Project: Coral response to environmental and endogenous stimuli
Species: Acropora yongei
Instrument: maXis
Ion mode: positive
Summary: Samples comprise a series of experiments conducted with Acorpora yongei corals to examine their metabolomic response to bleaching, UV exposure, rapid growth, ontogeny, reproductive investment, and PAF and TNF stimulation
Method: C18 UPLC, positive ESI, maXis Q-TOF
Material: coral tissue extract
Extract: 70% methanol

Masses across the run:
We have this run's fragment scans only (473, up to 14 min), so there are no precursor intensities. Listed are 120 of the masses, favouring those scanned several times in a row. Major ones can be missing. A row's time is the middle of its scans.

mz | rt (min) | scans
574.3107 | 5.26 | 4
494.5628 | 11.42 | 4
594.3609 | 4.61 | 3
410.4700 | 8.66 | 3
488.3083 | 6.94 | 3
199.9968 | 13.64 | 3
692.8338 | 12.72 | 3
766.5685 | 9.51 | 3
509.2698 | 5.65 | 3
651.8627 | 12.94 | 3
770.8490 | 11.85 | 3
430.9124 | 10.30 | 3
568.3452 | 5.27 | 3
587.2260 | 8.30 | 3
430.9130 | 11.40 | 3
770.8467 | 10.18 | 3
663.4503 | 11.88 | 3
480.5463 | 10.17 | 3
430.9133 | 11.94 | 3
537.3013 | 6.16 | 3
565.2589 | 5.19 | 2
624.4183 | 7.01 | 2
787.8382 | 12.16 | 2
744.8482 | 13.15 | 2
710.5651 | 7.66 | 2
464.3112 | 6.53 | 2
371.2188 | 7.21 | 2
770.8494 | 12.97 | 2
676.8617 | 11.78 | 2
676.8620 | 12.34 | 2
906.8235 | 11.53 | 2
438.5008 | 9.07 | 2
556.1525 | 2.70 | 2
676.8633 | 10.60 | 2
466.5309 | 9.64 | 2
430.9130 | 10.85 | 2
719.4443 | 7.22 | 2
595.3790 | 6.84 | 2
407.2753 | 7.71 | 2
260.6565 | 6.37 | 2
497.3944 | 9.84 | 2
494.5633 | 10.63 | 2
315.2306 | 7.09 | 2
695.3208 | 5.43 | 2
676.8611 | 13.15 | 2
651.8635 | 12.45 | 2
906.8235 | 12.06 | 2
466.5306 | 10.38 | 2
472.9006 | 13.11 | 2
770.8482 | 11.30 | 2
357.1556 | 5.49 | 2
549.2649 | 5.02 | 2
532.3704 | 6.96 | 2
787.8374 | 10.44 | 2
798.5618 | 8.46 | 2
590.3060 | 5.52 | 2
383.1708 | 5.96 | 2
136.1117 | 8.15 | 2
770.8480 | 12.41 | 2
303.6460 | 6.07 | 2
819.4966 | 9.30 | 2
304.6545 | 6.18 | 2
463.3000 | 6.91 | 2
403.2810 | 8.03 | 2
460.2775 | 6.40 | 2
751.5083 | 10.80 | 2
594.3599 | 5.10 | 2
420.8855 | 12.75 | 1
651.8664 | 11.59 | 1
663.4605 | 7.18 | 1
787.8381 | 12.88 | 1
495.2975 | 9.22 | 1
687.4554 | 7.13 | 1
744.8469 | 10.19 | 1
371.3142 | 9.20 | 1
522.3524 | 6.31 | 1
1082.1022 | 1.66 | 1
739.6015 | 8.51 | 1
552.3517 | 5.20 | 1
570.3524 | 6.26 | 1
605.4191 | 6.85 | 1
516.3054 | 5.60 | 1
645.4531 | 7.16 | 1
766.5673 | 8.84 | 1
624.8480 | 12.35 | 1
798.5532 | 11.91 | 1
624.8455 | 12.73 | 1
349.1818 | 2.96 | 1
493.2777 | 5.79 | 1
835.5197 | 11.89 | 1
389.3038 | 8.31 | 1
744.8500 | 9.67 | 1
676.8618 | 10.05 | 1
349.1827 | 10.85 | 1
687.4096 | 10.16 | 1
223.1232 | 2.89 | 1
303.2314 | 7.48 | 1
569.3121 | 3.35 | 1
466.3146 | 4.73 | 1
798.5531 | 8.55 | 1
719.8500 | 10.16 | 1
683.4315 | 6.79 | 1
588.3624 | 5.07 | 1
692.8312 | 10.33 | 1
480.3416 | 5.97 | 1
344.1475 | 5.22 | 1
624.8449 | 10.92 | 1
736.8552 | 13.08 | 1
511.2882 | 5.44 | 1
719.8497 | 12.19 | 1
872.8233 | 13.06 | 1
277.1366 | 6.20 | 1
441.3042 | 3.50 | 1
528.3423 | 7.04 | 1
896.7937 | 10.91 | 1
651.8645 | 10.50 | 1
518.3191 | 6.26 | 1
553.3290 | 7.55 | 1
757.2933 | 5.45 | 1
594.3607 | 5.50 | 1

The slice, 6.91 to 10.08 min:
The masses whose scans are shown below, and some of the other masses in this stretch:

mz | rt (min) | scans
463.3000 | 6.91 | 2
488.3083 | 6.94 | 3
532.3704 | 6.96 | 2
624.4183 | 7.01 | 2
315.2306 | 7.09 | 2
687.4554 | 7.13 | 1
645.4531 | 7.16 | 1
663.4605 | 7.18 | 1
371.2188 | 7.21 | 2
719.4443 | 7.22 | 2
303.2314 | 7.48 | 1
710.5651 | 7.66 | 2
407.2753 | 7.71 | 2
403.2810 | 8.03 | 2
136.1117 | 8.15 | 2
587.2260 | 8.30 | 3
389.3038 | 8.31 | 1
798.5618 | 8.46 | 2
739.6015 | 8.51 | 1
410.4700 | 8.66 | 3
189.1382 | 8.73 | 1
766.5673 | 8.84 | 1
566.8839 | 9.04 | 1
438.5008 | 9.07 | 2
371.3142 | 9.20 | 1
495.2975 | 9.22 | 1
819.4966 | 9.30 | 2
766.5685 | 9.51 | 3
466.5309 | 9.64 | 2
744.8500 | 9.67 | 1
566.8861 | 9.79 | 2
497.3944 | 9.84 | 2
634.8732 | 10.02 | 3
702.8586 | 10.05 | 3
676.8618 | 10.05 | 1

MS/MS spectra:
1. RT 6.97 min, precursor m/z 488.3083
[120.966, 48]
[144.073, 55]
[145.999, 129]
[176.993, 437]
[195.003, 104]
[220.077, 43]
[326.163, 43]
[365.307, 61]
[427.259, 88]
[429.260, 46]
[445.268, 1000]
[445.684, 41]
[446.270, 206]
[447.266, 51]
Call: A weak lead: LPE O-18:1, C23H48NO6P, [M+Na]+.
Peaks:
- 427.259: C21H41NaO5P+ (loss of C2H7NO)
- 445.268: C21H43NaO6P+ (loss of C2H5N)

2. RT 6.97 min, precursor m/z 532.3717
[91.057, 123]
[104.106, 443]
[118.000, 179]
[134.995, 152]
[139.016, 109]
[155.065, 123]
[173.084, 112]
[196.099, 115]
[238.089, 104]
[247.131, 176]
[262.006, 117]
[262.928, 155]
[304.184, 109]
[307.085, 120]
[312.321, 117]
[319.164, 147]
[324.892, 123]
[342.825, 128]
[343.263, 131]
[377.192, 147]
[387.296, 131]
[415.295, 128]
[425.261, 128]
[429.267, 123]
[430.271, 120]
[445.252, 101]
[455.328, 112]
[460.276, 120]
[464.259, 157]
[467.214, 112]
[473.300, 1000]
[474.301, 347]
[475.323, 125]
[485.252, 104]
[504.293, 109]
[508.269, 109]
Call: Likely formula C26H56NO6P ([M+Na]+, ion C26H56NNaO6P+). Likely class: Glycerophospholipids. This scan alone may not settle the call.
Peaks:
- 104.106: C5H14NO+
- 319.164: C13H29NaO5P+
- 343.263: C23H35O2+
- 387.296: C20H45NaO3P+
- 430.271: C20H42NNaO5P+
- 460.276: C21H44NNaO6P+ (loss of C5H12)
- 473.300: C23H47NaO6P+ (loss of C3H9N)

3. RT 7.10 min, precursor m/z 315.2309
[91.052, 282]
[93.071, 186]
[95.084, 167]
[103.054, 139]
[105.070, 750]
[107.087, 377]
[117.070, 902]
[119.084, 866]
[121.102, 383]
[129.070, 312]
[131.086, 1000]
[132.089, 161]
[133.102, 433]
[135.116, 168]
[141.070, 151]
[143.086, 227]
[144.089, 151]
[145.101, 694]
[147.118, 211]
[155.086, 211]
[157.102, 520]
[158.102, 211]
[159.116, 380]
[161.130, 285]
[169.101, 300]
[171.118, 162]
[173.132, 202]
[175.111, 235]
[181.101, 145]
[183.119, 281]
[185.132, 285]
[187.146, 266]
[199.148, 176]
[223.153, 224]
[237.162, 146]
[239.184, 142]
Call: A weak lead: FA 20:5;O methyl ester, C21H32O3, [M+H-H2O]+. This scan alone may not settle the call.
Peaks:
- 93.071: C7H9+
- 95.084: C7H11+
- 103.054: C8H7+
- 105.070: C8H9+
- 107.087: C8H11+
- 117.070: C9H9+
- 119.084: C9H11+
- 121.102: C9H13+
- 129.070: C10H9+
- 131.086: C10H11+
- 133.102: C10H13+
- 135.116: C10H15+
- 141.070: C11H9+
- 143.086: C11H11+
- 145.101: C11H13+
- 147.118: C11H15+
- 155.086: C12H11+
- 157.102: C12H13+
- 159.116: C12H15+
- 169.101: C13H13+
- 171.118: C13H15+
- 173.132: C13H17+
- 175.111: C12H15O+
- 183.119: C14H15+
- 185.132: C14H17+
- 187.146: C14H19+
- 199.148: C15H19+
- 237.162: C18H21+

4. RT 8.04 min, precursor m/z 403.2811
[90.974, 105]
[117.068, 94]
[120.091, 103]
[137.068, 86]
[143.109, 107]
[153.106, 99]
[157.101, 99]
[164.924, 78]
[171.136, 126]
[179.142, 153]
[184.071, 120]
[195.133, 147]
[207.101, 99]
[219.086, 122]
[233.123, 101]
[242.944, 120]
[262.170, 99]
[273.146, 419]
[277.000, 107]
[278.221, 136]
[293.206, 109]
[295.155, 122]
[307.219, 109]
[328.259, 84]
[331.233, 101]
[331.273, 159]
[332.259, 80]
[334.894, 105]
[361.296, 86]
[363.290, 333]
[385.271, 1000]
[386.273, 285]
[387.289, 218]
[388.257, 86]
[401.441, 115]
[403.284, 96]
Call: Tentative composition C23H40NaO4+. This scan alone may not settle the call.
Peaks:
- 157.101: C12H13+
- 171.136: C10H19O2+
- 273.146: C15H22NaO3+
- 293.206: C16H30NaO3+
- 385.271: C23H38NaO3+ (loss of H2O)
- 403.284: precursor

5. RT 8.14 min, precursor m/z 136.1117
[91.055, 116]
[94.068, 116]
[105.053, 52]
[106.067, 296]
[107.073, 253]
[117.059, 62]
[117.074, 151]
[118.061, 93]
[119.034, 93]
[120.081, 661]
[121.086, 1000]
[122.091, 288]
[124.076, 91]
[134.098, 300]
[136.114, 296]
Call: Composition C9H14N+; not identified further.

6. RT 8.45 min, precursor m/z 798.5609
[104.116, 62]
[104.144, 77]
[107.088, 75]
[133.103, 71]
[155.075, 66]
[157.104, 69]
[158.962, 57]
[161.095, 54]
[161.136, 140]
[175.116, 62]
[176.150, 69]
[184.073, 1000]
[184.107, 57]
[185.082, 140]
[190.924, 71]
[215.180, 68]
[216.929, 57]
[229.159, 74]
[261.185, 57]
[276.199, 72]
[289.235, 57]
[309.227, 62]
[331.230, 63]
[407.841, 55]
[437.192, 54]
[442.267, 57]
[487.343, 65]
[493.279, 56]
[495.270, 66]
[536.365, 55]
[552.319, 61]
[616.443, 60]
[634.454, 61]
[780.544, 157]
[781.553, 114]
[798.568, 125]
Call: Likely formula C44H80NO9P ([M+H]+, ion C44H81NO9P+).
Peaks:
- 161.095: C11H13O+
- 184.073: C5H15NO4P+
- 185.082: C9H13O4+
- 215.180: C16H23+
- 229.159: C16H21O+
- 261.185: C17H25O2+
- 289.235: C16H33O4+
- 309.227: C15H33O6+
- 495.270: C23H44O9P+
- 536.365: C27H55NO7P+
- 634.454: C37H65NO5P+
- 798.568: precursor

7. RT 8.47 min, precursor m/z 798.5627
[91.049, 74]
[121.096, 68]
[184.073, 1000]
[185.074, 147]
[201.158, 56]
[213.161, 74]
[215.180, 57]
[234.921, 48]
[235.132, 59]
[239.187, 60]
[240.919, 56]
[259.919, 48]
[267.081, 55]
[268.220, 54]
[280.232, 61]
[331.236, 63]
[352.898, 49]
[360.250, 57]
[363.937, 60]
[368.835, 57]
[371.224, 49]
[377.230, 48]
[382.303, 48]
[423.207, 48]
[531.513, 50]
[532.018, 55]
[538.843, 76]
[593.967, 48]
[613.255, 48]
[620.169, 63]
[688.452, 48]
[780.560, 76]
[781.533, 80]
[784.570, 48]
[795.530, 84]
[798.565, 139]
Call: Tentative composition C44H81NO9P+.
Peaks:
- 184.073: C5H15NO4P+
- 213.161: C16H21+
- 215.180: C16H23+
- 235.132: C14H19O3+
- 531.513: C36H67O2+
- 688.452: C36H67NO9P+
- 780.560: C44H79NO8P+ (loss of H2O)
- 781.533: C44H78O9P+ (loss of NH3)
- 798.565: precursor

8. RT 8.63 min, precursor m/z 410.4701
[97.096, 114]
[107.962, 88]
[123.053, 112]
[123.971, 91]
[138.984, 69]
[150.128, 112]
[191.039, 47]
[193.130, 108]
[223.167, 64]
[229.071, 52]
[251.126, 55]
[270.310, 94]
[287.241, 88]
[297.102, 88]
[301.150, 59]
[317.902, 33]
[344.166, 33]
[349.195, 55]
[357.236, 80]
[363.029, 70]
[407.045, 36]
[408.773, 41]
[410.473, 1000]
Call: Tentative composition C28H60N+. This scan alone may not settle the call.

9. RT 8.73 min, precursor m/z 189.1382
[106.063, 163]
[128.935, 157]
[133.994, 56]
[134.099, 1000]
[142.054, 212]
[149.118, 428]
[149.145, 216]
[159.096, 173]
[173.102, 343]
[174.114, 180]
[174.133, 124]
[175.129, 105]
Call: Tentative composition C12H17N2+. This scan alone may not settle the call. Some main peaks are unassigned, so the spectrum may be mixed.

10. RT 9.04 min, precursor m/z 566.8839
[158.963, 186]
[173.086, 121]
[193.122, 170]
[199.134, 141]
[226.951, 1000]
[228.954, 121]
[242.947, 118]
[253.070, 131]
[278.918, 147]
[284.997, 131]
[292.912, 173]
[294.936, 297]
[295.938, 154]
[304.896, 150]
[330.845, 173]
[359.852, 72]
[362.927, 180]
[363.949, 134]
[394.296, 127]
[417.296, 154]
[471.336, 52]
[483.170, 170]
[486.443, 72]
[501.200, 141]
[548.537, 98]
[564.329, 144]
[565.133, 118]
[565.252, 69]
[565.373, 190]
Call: Likely salt cluster ion. This scan alone may not settle the call.

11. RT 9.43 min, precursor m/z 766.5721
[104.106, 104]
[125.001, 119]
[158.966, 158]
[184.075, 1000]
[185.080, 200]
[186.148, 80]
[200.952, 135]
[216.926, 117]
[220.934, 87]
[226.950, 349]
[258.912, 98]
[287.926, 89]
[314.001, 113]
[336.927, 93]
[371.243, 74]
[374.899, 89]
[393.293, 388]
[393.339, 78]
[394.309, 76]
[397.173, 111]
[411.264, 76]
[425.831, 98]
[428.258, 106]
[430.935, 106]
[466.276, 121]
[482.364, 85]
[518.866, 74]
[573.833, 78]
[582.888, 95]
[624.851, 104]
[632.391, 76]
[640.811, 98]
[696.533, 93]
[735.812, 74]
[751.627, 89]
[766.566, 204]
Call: Tentative composition C44H81NO7P+. Likely class: Glycerophospholipids.
Peaks:
- 104.106: C5H14NO+
- 125.001: C2H6O4P+
- 186.148: C10H20NO2+
- 428.258: C22H39NO5P+
- 482.364: C24H53NO6P+
- 696.533: C40H75NO6P+ (loss of C4H6O)
- 766.566: precursor

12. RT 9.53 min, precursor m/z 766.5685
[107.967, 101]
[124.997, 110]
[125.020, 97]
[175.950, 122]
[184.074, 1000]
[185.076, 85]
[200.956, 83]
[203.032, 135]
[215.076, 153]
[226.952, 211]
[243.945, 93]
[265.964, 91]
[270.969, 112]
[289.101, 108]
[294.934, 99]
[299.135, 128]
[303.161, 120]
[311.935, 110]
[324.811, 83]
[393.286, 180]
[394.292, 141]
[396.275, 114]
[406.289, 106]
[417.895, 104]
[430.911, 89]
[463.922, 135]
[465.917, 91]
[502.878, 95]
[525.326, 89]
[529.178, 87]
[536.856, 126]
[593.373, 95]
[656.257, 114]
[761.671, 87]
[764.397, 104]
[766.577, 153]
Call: Tentative composition C44H81NO7P+.

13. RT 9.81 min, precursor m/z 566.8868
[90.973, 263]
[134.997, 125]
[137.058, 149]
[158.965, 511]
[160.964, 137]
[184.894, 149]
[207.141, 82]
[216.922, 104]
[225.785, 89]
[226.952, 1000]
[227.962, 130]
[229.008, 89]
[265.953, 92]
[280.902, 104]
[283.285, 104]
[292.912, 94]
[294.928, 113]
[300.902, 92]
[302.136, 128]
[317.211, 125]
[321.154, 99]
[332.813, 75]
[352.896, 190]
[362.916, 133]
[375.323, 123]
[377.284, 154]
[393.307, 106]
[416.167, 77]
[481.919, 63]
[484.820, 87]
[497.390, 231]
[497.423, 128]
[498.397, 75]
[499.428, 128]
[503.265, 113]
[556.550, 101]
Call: Likely salt cluster ion. This scan alone may not settle the call.

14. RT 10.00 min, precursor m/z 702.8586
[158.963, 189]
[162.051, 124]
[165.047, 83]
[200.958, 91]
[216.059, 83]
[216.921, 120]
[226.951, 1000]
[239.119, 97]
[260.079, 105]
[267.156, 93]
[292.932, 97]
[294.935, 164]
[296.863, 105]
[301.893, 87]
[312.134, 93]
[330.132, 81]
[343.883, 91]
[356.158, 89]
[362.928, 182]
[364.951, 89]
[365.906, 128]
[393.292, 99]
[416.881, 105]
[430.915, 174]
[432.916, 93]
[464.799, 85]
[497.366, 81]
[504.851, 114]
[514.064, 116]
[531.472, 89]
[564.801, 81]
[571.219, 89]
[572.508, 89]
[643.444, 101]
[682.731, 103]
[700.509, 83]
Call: Likely salt cluster ion. This scan alone may not settle the call.

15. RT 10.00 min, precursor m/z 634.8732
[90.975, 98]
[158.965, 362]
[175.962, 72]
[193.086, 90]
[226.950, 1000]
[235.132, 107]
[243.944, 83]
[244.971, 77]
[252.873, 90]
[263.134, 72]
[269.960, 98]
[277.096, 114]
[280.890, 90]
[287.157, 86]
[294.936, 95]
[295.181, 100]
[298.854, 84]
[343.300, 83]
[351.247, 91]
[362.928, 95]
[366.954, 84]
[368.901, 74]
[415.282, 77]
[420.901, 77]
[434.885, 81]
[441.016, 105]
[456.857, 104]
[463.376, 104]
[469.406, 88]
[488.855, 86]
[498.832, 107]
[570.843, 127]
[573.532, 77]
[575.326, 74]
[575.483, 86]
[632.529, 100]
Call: Likely salt cluster ion. This scan alone may not settle the call.

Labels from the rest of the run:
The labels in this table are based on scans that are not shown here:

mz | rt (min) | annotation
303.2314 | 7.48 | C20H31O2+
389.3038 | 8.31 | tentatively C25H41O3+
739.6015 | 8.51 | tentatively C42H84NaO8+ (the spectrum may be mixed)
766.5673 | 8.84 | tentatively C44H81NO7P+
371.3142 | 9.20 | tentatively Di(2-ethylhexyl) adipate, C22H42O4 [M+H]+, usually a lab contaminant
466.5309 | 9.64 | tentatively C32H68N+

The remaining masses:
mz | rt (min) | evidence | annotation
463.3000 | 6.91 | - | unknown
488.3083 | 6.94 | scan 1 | tentatively LPE O-18:1, C23H48NO6P [M+Na]+
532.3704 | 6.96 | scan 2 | probably C26H56NO6P [M+Na]+
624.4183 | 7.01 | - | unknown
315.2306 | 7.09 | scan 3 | tentatively FA 20:5;O methyl ester, C21H32O3 [M+H-H2O]+
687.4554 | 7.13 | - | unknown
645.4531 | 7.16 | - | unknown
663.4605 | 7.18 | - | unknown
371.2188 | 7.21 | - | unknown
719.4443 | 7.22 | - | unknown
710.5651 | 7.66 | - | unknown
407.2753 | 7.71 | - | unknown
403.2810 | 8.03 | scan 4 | tentatively C23H40NaO4+
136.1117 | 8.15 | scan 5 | probably C9H14N+
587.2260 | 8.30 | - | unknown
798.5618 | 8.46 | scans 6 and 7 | probably C44H80NO9P [M+H]+
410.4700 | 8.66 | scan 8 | tentatively C28H60N+
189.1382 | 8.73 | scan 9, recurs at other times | tentatively C12H17N2+ (the spectrum may be mixed) (perhaps background, or a peak's tail)
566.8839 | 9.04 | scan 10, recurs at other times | probably a salt cluster ion (perhaps background, or a peak's tail)
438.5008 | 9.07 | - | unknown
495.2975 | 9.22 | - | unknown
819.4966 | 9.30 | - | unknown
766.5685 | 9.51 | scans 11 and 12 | tentatively C44H81NO7P+
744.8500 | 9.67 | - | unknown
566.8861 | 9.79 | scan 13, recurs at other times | probably a salt cluster ion (perhaps background, or a peak's tail)
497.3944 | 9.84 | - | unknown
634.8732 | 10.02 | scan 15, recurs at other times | probably a salt cluster ion (perhaps background, or a peak's tail)
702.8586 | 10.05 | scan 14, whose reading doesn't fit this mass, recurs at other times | unknown (perhaps background, or a peak's tail)
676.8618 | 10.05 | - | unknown